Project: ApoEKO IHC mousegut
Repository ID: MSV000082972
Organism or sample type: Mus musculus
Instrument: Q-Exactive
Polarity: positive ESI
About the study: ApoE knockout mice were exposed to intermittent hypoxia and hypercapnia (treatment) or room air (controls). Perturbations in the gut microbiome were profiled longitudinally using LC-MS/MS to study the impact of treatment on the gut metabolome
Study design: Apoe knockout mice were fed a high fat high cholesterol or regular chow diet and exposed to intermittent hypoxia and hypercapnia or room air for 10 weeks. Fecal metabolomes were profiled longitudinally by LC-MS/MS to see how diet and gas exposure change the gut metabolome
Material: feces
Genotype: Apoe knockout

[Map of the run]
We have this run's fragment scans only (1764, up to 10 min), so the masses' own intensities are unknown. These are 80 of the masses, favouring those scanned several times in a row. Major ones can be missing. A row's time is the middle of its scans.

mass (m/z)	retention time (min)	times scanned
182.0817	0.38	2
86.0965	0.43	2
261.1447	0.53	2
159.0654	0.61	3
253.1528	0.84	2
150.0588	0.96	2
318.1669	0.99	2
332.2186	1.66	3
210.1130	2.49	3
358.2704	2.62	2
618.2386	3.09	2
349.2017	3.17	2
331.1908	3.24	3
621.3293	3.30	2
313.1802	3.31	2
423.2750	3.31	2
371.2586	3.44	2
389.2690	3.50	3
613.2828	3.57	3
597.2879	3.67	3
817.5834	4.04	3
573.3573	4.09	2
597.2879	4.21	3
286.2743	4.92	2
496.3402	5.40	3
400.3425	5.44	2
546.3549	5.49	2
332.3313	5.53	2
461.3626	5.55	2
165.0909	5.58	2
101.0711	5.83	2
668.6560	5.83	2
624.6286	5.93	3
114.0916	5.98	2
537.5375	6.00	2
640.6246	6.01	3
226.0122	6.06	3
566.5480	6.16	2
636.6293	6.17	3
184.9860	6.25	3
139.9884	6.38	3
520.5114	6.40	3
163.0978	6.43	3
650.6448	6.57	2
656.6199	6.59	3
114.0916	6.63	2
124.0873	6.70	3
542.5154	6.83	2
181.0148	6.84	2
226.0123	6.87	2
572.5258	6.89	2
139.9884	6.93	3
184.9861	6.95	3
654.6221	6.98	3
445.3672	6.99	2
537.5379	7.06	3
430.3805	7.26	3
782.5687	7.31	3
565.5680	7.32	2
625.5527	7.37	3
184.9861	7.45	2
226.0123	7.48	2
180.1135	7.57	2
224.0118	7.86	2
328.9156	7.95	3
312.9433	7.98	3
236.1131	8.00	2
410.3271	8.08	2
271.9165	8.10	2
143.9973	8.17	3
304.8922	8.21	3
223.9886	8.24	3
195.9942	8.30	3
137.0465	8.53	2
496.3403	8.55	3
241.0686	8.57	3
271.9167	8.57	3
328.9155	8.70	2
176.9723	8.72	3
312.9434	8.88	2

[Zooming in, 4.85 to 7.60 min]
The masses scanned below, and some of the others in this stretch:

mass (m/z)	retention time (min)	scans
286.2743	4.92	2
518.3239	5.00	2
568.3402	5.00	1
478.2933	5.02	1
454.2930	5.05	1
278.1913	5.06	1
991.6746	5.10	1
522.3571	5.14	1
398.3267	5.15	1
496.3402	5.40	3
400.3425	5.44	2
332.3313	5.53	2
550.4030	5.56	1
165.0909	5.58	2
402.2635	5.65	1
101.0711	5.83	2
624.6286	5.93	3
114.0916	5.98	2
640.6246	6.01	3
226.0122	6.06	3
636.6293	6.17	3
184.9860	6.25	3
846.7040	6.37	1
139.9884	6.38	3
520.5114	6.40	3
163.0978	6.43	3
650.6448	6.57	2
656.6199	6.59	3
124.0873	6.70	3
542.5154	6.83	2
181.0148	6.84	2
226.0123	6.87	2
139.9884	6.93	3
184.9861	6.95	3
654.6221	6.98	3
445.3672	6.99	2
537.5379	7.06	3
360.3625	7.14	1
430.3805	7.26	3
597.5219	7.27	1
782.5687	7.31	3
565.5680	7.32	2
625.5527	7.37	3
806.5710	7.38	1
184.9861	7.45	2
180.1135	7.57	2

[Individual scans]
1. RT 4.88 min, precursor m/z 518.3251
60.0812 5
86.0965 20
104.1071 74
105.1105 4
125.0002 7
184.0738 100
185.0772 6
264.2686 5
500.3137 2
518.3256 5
Assigned product ions: 184.0738 C5H15NO4P+, 125.0002 C2H6O4P+, 104.1071 C5H14NO+, 86.0965 C5H12N+. Level 3: LPC 18:3 | C26H48NO7P | [M+H]+.

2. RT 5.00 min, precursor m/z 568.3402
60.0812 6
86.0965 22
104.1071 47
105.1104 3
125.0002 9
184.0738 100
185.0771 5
Peaks explained: 184.0738 C5H15NO4P+, 104.1071 C5H14NO+. Level 3: LPC 22:6 | C30H50NO7P | [M+H]+.

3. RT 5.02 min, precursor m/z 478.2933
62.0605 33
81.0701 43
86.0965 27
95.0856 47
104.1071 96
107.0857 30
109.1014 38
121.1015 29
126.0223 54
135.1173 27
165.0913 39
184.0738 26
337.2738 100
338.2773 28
Composition C23H45NO7P+; not identified further. Likely class: Glycerophospholipids.

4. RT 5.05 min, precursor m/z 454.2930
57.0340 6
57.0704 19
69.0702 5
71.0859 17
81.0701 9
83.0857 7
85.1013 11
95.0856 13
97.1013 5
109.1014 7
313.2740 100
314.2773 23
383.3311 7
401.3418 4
lysophosphatidylethanolamine; LPE 16:0; C21H44NO7P; [M+H]+.

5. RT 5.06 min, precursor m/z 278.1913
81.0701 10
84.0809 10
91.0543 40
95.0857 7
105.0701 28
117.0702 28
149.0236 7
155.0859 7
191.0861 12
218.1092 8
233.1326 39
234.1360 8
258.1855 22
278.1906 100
Composition C20H24N+; not identified further. Likely class: Dibenzocycloheptenes.

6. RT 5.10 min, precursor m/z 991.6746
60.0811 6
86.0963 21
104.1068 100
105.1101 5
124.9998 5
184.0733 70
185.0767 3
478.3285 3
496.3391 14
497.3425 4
Composition C48H101N2O14P2+; not identified further. Likely class: Glycerophospholipids.

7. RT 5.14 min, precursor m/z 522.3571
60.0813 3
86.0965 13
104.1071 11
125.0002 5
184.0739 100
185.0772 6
Assigned ions: 184.0739 C5H15NO4P+, 86.0965 C5H12N+. Level 3: LPC 18:1 | C26H52NO7P | [M+H]+.

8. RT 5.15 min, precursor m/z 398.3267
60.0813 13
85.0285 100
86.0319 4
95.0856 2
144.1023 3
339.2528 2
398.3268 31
Assigned ions: 85.0285 C4H5O2+, 60.0813 C3H10N+. Composition C23H44NO4+; not identified further. Likely class: Fatty Acyls.

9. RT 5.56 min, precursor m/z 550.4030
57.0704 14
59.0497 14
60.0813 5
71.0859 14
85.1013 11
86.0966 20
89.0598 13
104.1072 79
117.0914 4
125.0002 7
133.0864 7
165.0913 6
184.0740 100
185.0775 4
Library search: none. Tentative formulas, best first: C32H57NO4P+ 0.68. The first would be C32H56NO4P as [M+H]+. By mass alone: 104.1072 C5H14NO+, 86.0966 C5H12N+, 71.0859 C5H11+, 59.0497 C3H7O+, 57.0704 C4H9+.

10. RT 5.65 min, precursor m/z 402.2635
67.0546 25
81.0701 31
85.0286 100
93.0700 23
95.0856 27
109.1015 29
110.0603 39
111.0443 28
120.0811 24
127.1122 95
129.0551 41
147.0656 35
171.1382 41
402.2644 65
Peaks explained: 171.1382 C10H19O2+, 147.0656 C6H11O4+, 129.0551 C6H9O3+, 127.1122 C8H15O+, 110.0603 C6H8NO+, 85.0286 C4H5O2+. Ion formula probably C24H36NO4+.
Chance of each structure for C24H32O4 [M+NH4]+: Resibufogenin, CC12CCC(O)CC1CCC1C2CCC2(C)C(c3ccc(=O)oc3)CC3OC312 0.28 | none of these 0.72

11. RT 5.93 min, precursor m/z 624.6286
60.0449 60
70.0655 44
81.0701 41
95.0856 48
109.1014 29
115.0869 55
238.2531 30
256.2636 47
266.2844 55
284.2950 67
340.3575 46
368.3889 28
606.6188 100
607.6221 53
Assigned product ions: 606.6188 C40H80NO2+, 284.2950 C18H38NO+, 60.0449 C2H6NO+. C40H82NO3+; most likely C40H81NO3 as [M+H]+. No structure assigned. Likely class: Sphingolipids.

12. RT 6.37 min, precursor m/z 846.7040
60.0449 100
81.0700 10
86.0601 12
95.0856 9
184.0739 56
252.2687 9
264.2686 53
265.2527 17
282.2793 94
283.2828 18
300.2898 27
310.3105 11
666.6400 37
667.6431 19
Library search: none. No confident formula. Precursor loses C6H12O6 to 666.6400. By mass alone: 95.0856 C7H11+, 86.0601 C4H8NO+, 81.0700 C6H9+, 60.0449 C2H6NO+.

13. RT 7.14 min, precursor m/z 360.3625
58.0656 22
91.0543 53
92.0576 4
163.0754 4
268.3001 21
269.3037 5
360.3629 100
Peaks explained: 91.0543 C7H7+, 58.0656 C3H8N+. [M]+ of C25H46N; a weak lead is Cetalkonium, CCCCCCCCCCCCCCCC[N+](C)(C)Cc1ccccc1 or something close to it. Likely class: Benzene and substituted derivatives.

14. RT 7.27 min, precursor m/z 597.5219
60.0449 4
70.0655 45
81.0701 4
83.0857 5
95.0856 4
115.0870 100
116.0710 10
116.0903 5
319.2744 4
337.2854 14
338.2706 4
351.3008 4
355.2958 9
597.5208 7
Assigned ions: 337.2854 C20H37N2O2+, 115.0870 C5H11N2O+, 70.0655 C4H8N+. C35H69N2O5+; most likely C35H68N2O5 as [M+H]+. No structure assigned. Likely class: Carboxylic acids and derivatives.
Chance of each structure for C35H68N2O5 [M+H]+: CCCCCCCCCCCCC(CC(=O)NC(CCCN)C(=O)O)OC(=O)CCCCCCCCCCCC(C)C (in silico) 0.10 | CC(C)CCCCCCCCCCCC(=O)OC(CCCCCCCCCC(C)C)CC(=O)NC(CCCN)C(=O)O (in silico) 0.05 | CCCCCCCCCCCCCCC(=O)OC(CCCCCCC)CCCCCCC(=O)NC(CCCN)C(=O)O 0.03 | 5-amino-2-(9-undecanoyloxynonadecanoylamino)pentanoic acid, CCCCCCCCCCC(=O)OC(CCCCCCCCCC)CCCCCCCC(=O)NC(CCCN)C(=O)O 0.03 | none of these 0.79

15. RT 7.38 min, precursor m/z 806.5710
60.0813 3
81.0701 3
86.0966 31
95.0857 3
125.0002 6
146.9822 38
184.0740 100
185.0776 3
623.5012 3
Ion formula probably C44H82NNaO8P+. Likely class: Glycerophospholipids.

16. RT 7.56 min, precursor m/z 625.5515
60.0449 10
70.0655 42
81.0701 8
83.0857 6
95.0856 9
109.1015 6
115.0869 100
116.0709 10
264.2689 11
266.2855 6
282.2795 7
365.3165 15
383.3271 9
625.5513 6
[M+H]+ of C37H72N2O5; a weak lead is CCCCCCCCCCCCCCCCCC(=O)OC(CCCCCC)CCCCCCC(=O)NC(CCCN)C(=O)O or something close to it. Likely class: Carboxylic acids and derivatives. A better scan would help confirm this.

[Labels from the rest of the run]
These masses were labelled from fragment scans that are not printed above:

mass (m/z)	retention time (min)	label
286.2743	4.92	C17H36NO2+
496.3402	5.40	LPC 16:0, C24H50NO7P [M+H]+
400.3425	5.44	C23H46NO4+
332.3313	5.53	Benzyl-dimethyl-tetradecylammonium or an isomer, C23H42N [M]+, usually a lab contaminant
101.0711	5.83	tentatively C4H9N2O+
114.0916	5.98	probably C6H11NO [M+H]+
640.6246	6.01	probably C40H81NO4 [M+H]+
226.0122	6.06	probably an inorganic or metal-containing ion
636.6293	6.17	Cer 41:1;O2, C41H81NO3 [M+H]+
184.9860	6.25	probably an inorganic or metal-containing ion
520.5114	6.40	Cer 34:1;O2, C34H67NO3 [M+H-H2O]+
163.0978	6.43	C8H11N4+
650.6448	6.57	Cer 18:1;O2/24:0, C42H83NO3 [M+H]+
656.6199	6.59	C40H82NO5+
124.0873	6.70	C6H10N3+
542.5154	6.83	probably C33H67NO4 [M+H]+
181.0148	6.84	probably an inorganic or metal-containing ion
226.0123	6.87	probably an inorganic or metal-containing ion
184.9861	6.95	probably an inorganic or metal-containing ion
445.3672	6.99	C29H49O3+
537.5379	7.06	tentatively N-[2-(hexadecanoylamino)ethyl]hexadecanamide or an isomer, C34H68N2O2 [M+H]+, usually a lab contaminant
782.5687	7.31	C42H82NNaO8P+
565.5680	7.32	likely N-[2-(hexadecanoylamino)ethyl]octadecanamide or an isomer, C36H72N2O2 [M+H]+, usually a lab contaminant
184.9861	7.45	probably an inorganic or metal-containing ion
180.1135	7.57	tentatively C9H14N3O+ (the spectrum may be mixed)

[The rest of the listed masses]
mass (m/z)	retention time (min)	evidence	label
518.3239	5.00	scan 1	LPC 18:3, C26H48NO7P [M+H]+
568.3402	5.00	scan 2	LPC 22:6, C30H50NO7P [M+H]+
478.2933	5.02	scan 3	C23H45NO7P+
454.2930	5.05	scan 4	LPE 16:0, C21H44NO7P [M+H]+
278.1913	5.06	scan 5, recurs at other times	C20H24N+ (perhaps background, or a peak's tail)
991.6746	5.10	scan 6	C48H101N2O14P2+
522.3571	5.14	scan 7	LPC 18:1, C26H52NO7P [M+H]+
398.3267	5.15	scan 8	C23H44NO4+
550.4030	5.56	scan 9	unlabelled
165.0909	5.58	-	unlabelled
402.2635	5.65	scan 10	tentatively C24H36NO4+
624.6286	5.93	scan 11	probably C40H81NO3 [M+H]+
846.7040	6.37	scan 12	unlabelled
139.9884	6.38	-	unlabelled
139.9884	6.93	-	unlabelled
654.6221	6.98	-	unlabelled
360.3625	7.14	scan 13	tentatively Cetalkonium or an isomer, C25H46N [M]+, usually a lab contaminant
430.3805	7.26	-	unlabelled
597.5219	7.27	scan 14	probably C35H68N2O5 [M+H]+
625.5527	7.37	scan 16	tentatively CCCCCCCCCCCCCCCCCC(=O)OC(CCCCCC)CCCCCCC(=O)NC(CCCN)C(=O)O or an isomer, C37H72N2O5 [M+H]+
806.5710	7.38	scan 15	tentatively C44H82NNaO8P+